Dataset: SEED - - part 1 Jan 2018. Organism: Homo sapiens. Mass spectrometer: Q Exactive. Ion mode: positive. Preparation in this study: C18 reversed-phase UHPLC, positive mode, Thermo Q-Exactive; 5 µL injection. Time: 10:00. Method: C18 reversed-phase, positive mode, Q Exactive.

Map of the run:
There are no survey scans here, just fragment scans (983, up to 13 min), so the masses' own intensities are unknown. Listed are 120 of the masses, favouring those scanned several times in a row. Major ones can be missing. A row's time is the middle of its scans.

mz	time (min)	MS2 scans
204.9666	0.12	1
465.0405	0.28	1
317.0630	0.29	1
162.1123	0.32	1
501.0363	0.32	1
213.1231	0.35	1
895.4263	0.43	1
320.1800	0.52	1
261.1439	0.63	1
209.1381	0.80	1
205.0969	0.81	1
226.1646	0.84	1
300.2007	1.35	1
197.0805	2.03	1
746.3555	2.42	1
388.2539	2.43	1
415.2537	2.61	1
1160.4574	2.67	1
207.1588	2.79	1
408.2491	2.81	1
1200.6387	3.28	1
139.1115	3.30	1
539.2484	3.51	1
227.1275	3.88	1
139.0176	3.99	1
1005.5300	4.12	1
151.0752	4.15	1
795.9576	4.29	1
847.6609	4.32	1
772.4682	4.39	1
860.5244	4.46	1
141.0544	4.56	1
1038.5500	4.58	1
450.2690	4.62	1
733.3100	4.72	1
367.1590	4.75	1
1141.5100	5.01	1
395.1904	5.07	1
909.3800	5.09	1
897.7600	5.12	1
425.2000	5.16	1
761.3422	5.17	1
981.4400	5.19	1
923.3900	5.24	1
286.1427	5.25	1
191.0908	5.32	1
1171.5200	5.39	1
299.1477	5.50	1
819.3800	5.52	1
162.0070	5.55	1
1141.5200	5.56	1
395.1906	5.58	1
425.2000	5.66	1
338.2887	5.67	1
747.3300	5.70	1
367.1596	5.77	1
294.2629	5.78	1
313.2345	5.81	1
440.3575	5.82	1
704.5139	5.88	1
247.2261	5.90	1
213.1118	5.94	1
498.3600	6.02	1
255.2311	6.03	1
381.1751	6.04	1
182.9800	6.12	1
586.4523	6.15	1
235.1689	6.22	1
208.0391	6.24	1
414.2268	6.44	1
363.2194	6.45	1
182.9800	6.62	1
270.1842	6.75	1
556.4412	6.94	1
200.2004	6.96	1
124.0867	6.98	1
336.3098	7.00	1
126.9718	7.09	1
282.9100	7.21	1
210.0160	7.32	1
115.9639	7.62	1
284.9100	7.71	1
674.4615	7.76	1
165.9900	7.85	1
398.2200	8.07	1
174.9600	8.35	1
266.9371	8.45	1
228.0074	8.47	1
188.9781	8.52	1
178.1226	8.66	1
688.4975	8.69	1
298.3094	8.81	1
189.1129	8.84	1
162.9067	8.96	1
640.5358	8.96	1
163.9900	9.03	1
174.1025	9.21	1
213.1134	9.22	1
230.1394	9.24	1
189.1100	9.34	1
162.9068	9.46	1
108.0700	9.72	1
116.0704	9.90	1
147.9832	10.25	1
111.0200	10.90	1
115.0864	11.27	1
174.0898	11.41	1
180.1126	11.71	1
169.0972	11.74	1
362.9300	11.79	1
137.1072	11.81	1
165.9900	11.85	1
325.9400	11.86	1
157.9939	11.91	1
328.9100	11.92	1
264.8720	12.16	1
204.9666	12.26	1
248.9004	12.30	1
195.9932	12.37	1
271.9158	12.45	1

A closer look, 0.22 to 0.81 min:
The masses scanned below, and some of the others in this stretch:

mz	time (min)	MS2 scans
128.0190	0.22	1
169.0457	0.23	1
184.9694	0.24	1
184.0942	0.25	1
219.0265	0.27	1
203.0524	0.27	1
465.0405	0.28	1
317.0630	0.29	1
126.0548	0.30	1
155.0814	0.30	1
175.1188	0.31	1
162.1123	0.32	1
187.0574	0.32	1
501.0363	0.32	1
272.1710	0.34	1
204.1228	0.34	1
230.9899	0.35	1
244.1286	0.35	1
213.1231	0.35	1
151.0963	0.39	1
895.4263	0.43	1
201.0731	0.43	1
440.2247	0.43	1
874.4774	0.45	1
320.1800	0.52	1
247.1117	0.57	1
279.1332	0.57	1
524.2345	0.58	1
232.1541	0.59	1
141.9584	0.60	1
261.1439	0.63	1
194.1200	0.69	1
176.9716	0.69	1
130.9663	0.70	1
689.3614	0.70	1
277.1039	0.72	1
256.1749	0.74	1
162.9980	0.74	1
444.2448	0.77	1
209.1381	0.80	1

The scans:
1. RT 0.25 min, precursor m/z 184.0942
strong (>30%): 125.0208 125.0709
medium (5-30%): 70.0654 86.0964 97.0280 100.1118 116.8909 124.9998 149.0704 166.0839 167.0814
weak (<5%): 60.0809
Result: Tentatively Carnitine, C[N+](C)(C)CC(O)CC(=O)O (C7H15NO3, [M+Na]+).
Peak assignments:
  70.0654 C4H8N+ (loss of C3H7NaO3)
  86.0964 C5H12N+ (loss of C2H3NaO3)
  97.0280 C5H5O2+
  100.1118 C6H14N+ (loss of CHNaO3)
  125.0208 C4H6NaO3+ (loss of C3H9N)
  166.0839 C7H13NNaO2+ (loss of H2O)
Ranked candidates:
  Carnitine, C[N+](C)(C)CC(O)CC(=O)O as [M+Na]+: 0.65
  C[N+](C)(C)C(CO)CC(=O)[O-] as [M+Na]+ (in silico): 0.03
  something else: 0.32

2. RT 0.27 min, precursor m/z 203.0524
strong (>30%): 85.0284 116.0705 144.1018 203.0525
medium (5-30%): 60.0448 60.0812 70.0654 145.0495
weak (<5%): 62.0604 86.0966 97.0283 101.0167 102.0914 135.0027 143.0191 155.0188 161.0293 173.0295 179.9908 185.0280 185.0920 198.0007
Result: Fragments with one fitting formula: 60.0448 C2H6NO+.

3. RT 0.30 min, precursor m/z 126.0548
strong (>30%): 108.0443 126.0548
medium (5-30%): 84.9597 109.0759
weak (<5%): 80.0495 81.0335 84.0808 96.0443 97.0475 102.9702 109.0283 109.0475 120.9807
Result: C6H8NO2+; most likely C6H7NO2 as [M+H]+. No structure assigned.
Peak assignments:
  80.0495 C5H6N+ (loss of CH2O2)
  81.0335 C5H5O+ (loss of CH3NO)
  108.0443 C6H6NO+ (loss of H2O)
  126.0548 precursor
Ranked candidates for C6H7NO2 [M+H]+:
  4-Aminocatechol, Nc1ccc(O)c(O)c1: 0.08
  4-iminocyclohexa-1,5-diene-1,3-diol, N=C1C=CC(O)=CC1O: 0.04
  something else: 0.88

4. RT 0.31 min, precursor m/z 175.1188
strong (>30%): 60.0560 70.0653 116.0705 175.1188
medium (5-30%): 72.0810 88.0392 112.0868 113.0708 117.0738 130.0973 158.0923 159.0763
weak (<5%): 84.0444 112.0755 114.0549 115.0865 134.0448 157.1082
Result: [M+H]+ of Arginine (C6H14N4O2); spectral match. N=C(N)NCCCC(N)C(=O)O. (Carboxylic acids and derivatives).
Peak assignments:
  70.0653 C4H8N+ (loss of C2H7N3O2)
  72.0810 C4H10N+ (loss of C2H5N3O2)
  112.0868 C5H10N3+ (loss of CH5NO2)
  113.0708 C5H9N2O+ (loss of CH6N2O)
  115.0865 C5H11N2O+ (loss of CH4N2O)
  116.0705 C5H10NO2+ (piece *CCCC(N)C(=O)O)
  130.0973 C5H12N3O+ (loss of CH3NO)
  157.1082 C6H13N4O+ (loss of H2O)
  158.0923 C6H12N3O2+ (loss of NH3)
  175.1188 precursor

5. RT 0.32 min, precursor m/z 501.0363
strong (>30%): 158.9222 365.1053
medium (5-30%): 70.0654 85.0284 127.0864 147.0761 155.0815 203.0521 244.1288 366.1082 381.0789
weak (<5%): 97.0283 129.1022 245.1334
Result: Fragments with one fitting formula: 155.0815 C7H11N2O2+, 147.0761 C5H11N2O3+, 127.0864 C6H11N2O+, 85.0284 C4H5O2+, 70.0654 C4H8N+. Possible markers: 70.0654 (proline immonium).

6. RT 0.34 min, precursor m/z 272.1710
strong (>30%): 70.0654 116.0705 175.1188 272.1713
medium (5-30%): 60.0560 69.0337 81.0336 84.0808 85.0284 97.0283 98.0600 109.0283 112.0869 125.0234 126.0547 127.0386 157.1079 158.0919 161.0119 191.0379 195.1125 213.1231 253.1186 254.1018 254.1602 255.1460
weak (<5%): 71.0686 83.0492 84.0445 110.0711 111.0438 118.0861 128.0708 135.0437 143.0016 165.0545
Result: C11H22N5O3+; most likely C11H21N5O3 as [M+H]+. No structure assigned. Class: Carboxylic acids and derivatives.
Peak assignments:
  69.0337 C4H5O+
  70.0654 C4H8N+
  81.0336 C5H5O+ (loss of C6H17N5O2)
  83.0492 C5H7O+ (loss of C6H15N5O2)
  84.0445 C4H6NO+ (loss of C7H16N4O2)
  84.0808 C5H10N+ (loss of C6H12N4O3)
  85.0284 C4H5O2+ (loss of C7H17N5O)
  97.0283 C5H5O2+ (loss of C6H17N5O)
  98.0600 C5H8NO+ (loss of C6H14N4O2)
  109.0283 C6H5O2+ (loss of C5H17N5O)
  110.0711 C5H8N3+ (loss of C6H14N2O3)
  111.0438 C6H7O2+ (loss of C5H15N5O)
  112.0869 C5H10N3+ (loss of C6H12N2O3)
  116.0705 C5H10NO2+ (loss of C6H12N4O)
  118.0861 C5H12NO2+ (loss of C6H10N4O)
  125.0234 C6H5O3+ (loss of C5H17N5)
  126.0547 C6H8NO2+ (loss of C5H14N4O)
  127.0386 C6H7O3+ (loss of C5H15N5)
  128.0708 C6H10NO2+ (loss of C5H12N4O)
  135.0437 C8H7O2+
  157.1079 C6H13N4O+ (loss of C5H9NO2)
  158.0919 C6H12N3O2+ (loss of C5H10N2O)
  175.1188 C6H15N4O2+ (loss of C5H7NO)
  195.1125 C10H15N2O2+ (loss of CH7N3O)
  213.1231 C10H17N2O3+ (loss of CH5N3)
  254.1602 C11H20N5O2+ (loss of H2O)
  255.1460 C11H19N4O3+ (loss of NH3)
  272.1713 precursor
Ranked candidates for C11H21N5O3 [M+H]+:
  NC(N)=NCCCC(N)C(=O)N1CCCC1C(=O)O: 0.10
  Prolylarginine, N=C(N)NCCCC(NC(=O)C1CCCN1)C(=O)O: 0.04
  something else: 0.86

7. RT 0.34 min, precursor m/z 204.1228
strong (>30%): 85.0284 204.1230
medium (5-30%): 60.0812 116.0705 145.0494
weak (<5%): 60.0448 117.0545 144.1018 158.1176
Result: The ion is C9H18NO4+. Class: Carboxylic acids and derivatives.
Peak assignments:
  60.0812 C3H10N+ (loss of C6H8O4)
  85.0284 C4H5O2+ (loss of C5H13NO2)
  116.0705 C5H10NO2+ (loss of C4H8O2)
  117.0545 C5H9O3+ (loss of C4H9NO)
  145.0494 C6H9O4+ (loss of C3H9N)
  204.1230 precursor

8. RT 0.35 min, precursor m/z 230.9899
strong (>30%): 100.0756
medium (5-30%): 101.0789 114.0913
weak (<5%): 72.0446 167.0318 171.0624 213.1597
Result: Unassigned.

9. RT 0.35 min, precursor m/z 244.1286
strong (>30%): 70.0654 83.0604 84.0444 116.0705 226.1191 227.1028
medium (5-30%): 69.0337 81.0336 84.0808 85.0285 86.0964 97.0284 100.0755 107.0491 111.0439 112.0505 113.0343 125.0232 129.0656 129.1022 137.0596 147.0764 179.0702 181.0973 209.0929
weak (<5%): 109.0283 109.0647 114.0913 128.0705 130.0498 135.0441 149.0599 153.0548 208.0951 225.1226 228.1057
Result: The ion is C10H18N3O4+. Class: Carboxylic acids and derivatives.
Peak assignments:
  69.0337 C4H5O+ (loss of C6H13N3O3)
  70.0654 C4H8N+ (loss of C6H10N2O4)
  81.0336 C5H5O+ (loss of C5H13N3O3)
  83.0604 C4H7N2+ (loss of C6H11NO4)
  84.0444 C4H6NO+ (loss of C6H12N2O3)
  84.0808 C5H10N+ (loss of C5H8N2O4)
  85.0285 C4H5O2+ (loss of C6H13N3O2)
  86.0964 C5H12N+ (loss of C5H6N2O4)
  97.0284 C5H5O2+ (loss of C5H13N3O2)
  100.0755 C5H10NO+ (loss of C5H8N2O3)
  107.0491 C7H7O+ (loss of C3H11N3O3)
  109.0283 C6H5O2+ (loss of C4H13N3O2)
  111.0439 C6H7O2+ (loss of C4H11N3O2)
  112.0505 C4H6N3O+ (loss of C6H12O3)
  113.0343 C4H5N2O2+ (loss of C6H13NO2)
  114.0913 C6H12NO+ (loss of C4H6N2O3)
  116.0705 C5H10NO2+ (loss of C5H8N2O2)
  125.0232 C6H5O3+ (loss of C4H13N3O)
  128.0705 C6H10NO2+ (loss of C4H8N2O2)
  129.0656 C5H9N2O2+ (loss of C5H9NO2)
  129.1022 C6H13N2O+ (loss of C4H5NO3)
  135.0441 C8H7O2+
  137.0596 C8H9O2+ (loss of C2H9N3O2)
  147.0764 C5H11N2O3+ (loss of C5H7NO)
  149.0599 C9H9O2+
  153.0548 C8H9O3+ (loss of C2H9N3O)
  181.0973 C9H13N2O2+ (loss of CH5NO2)
  209.0929 C10H13N2O3+ (loss of H2O + NH3)
  226.1191 C10H16N3O3+ (loss of H2O)
  227.1028 C10H15N2O4+ (loss of NH3)

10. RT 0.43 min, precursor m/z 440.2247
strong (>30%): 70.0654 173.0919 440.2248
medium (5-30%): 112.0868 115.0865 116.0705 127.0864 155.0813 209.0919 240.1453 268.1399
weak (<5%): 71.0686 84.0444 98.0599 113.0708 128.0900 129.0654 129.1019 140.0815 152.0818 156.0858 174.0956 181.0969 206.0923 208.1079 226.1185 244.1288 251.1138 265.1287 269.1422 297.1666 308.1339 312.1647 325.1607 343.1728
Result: C18H30N7O6+; most likely C18H29N7O6 as [M+H]+. No structure assigned. Class: Polypeptides.
Peak assignments:
  70.0654 C4H8N+
  84.0444 C4H6NO+
  112.0868 C5H10N3+
  113.0708 C5H9N2O+
  115.0865 C5H11N2O+
  116.0705 C5H10NO2+
  127.0864 C6H11N2O+
  129.1019 C6H13N2O+
  152.0818 C7H10N3O+
  155.0813 C7H11N2O2+
  173.0919 C7H13N2O3+
  181.0969 C9H13N2O2+
  208.1079 C10H14N3O2+
  209.0919 C10H13N2O3+
  226.1185 C10H16N3O3+
  240.1453 C10H18N5O2+
  251.1138 C11H15N4O3+ (loss of C7H15N3O3)
  268.1399 C11H18N5O3+ (loss of C7H12N2O3)
  297.1666 C12H21N6O3+ (loss of C6H9NO3)
  308.1339 C13H18N5O4+ (loss of C5H12N2O2)
  325.1607 C13H21N6O4+ (loss of C5H9NO2)
  343.1728 C13H23N6O5+ (loss of C5H7NO)
  440.2248 precursor
Ranked candidates for C18H29N7O6 [M+H]+:
  N=C(N)NCCCC(NC(=O)C1CCC(=O)N1)C(=O)NCC(=O)N1CCCC1C(=O)O (in silico): 0.21
  something else: 0.79

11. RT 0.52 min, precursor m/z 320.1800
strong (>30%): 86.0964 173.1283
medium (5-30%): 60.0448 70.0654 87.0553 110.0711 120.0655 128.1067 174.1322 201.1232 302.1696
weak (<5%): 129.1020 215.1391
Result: C13H26N3O6+; most likely C13H25N3O6 as [M+H]+. No structure assigned. Class: Polypeptides.
Peak assignments:
  60.0448 C2H6NO+
  70.0654 C4H8N+
  86.0964 C5H12N+
  87.0553 C3H7N2O+
  110.0711 C5H8N3+
  120.0655 C4H10NO3+
  128.1067 C7H14NO+ (loss of C6H12N2O5)
  173.1283 C8H17N2O2+ (loss of C5H9NO4)
  201.1232 C9H17N2O3+ (loss of C4H9NO3)
  302.1696 C13H24N3O5+ (loss of H2O)

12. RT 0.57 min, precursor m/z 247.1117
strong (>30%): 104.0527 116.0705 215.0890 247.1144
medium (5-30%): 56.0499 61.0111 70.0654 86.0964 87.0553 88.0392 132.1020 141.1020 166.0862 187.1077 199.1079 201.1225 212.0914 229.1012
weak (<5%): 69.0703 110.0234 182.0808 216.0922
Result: Fragments with one fitting formula: 141.1020 C7H13N2O+, 132.1020 C6H14NO2+, 116.0705 C5H10NO2+, 88.0392 C3H6NO2+, 87.0553 C3H7N2O+, 86.0964 C5H12N+, 70.0654 C4H8N+, 56.0499 C3H6N+.

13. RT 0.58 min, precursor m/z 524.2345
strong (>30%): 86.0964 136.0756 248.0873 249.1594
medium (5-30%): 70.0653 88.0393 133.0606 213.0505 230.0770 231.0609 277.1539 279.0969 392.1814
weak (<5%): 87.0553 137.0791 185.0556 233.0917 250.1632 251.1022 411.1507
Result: C23H34N5O9+; most likely C23H33N5O9 as [M+H]+. No structure assigned. Class: Polypeptides.
Peak assignments:
  70.0653 C4H8N+
  86.0964 C5H12N+
  88.0393 C3H6NO2+
  133.0606 C4H9N2O3+
  136.0756 C8H10NO+
  185.0556 C7H9N2O4+
  213.0505 C8H9N2O5+
  230.0770 C8H12N3O5+
  231.0609 C8H11N2O6+
  233.0917 C12H13N2O3+
  248.0873 C8H14N3O6+
  249.1594 C14H21N2O2+
  277.1539 C15H21N2O3+
  279.0969 C13H15N2O5+
  392.1814 C19H26N3O6+ (loss of C4H8N2O3)
  411.1507 C17H23N4O8+ (loss of C6H11NO)

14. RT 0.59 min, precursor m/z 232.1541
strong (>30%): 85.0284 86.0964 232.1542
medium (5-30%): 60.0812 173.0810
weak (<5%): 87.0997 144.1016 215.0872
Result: Fragments are those of a acylcarnitine. Mass fits CAR 4:0, C11H21NO4, as [M+H]+.
Peak assignments:
  60.0812 C3H10N+ (loss of C8H12O4)
  85.0284 C4H5O2+ (loss of C7H17NO2)
  86.0964 C5H12N+ (loss of C6H10O4)
  173.0810 C8H13O4+ (loss of C3H9N)
  232.1542 precursor

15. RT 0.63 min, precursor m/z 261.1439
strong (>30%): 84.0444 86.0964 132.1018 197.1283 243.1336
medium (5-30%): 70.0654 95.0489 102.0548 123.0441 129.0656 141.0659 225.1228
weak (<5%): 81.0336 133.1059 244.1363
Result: C11H21N2O5+; most likely C11H20N2O5 as [M+H]+. No structure assigned. Class: Carboxylic acids and derivatives.
Peak assignments:
  70.0654 C4H8N+ (loss of C7H13NO5)
  81.0336 C5H5O+ (loss of C6H16N2O4)
  84.0444 C4H6NO+ (loss of C7H15NO4)
  86.0964 C5H12N+ (loss of C6H9NO5)
  95.0489 C6H7O+ (loss of C5H14N2O4)
  102.0548 C4H8NO2+ (loss of C7H13NO3)
  123.0441 C7H7O2+
  129.0656 C5H9N2O2+ (loss of C6H12O3)
  132.1018 C6H14NO2+ (loss of C5H7NO3)
  141.0659 C6H9N2O2+ (loss of C5H12O3)
  197.1283 C10H17N2O2+ (loss of CH2O2 + H2O)
  225.1228 C11H17N2O3+ (loss of 2 H2O)
  243.1336 C11H19N2O4+ (loss of H2O)
Ranked candidates for C11H20N2O5 [M+H]+:
  glutamylisoleucine, CCC(C)C(NC(=O)C(N)CCC(=O)O)C(=O)O: 0.43
  Glu-Leu, CC(C)CC(NC(=O)C(N)CCC(=O)O)C(=O)O: 0.03
  gamma-Glu-Ile, CCC(C)C(NC(=O)CCC(N)C(=O)O)C(=O)O: 0.03
  something else: 0.51

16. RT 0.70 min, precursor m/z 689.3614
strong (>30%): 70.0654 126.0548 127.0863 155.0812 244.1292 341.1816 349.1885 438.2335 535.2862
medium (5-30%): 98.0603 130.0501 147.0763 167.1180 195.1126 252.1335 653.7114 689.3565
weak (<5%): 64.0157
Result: C32H49N8O9+; most likely C32H48N8O9 as [M+H]+. No structure assigned. Class: Polypeptides.
Peak assignments:
  70.0654 C4H8N+
  98.0603 C5H8NO+
  126.0548 C6H8NO2+
  127.0863 C6H11N2O+
  130.0501 C5H8NO3+
  147.0763 C5H11N2O3+
  155.0812 C7H11N2O2+
  167.1180 C9H15N2O+
  195.1126 C10H15N2O2+
  252.1335 C12H18N3O3+
  349.1885 C18H21N8+
  438.2335 C20H32N5O6+
  535.2862 C25H39N6O7+ (loss of C7H10N2O2)
  689.3565 precursor
Ranked candidates for C32H48N8O9 [M+H]+:
  NCC(=O)N1CCCC1C(=O)N1CCCC1C(=O)N1CCCC1C(=O)N1CCCC1C(=O)N1CCCC1C(=O)NC(CCC(N)=O)C(=O)O (in silico): 0.22
  something else: 0.78

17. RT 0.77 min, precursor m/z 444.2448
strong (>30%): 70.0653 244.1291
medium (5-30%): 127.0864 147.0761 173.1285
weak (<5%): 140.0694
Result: C19H34N5O7+; most likely C19H33N5O7 as [M+H]+. No structure assigned.
Peak assignments:
  70.0653 C4H8N+
  127.0864 C6H11N2O+
  147.0761 C5H11N2O3+
  173.1285 C8H17N2O2+
  244.1291 C10H18N3O4+

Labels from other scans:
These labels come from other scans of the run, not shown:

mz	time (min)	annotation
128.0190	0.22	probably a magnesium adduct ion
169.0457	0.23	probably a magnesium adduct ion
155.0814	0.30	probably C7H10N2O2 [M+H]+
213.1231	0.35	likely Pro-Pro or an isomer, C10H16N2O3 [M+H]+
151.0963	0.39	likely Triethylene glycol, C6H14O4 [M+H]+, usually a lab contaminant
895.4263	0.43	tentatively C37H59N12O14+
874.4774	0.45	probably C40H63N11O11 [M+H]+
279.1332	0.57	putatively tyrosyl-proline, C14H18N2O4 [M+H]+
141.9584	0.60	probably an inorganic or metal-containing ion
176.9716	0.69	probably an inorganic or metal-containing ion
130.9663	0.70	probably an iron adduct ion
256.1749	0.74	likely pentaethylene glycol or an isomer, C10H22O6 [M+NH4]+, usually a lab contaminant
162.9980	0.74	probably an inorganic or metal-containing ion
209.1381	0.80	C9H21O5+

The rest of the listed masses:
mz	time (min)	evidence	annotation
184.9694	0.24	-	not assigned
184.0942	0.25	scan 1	tentatively Carnitine, C7H15NO3 [M+Na]+
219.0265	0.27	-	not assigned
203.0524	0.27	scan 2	not assigned
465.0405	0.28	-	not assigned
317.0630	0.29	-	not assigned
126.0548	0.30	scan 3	probably C6H7NO2 [M+H]+
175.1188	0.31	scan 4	putatively Arginine, C6H14N4O2 [M+H]+
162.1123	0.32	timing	probably [M+H]+ of the molecule that gives 184.0942 (tentatively Carnitine)
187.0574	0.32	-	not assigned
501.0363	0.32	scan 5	not assigned
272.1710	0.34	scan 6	probably C11H21N5O3 [M+H]+
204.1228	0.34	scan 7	C9H18NO4+
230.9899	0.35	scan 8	not assigned
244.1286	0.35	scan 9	C10H18N3O4+
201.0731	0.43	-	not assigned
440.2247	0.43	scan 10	probably C18H29N7O6 [M+H]+
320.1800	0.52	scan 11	probably C13H25N3O6 [M+H]+
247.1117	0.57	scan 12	not assigned
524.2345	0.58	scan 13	probably C23H33N5O9 [M+H]+
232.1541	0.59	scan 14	CAR 4:0, C11H21NO4 [M+H]+
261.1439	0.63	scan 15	probably C11H20N2O5 [M+H]+
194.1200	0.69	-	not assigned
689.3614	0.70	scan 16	probably C32H48N8O9 [M+H]+
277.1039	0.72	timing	probably [M+K]+ of the molecule that gives 256.1749 (likely pentaethylene glycol or an isomer), usually a lab contaminant
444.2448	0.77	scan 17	probably C19H33N5O7 [M+H]+

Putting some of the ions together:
- At 0.25 min, 2 masses probably come from one molecule, tentatively Carnitine (C7H15NO3): 184.0942 [M+Na]+ and 162.1123 [M+H]+.
- At 0.74 min, 2 masses probably come from one molecule, likely pentaethylene glycol or an isomer (C10H22O6), usually a lab contaminant: 256.1749 [M+NH4]+ and 277.1039 [M+K]+.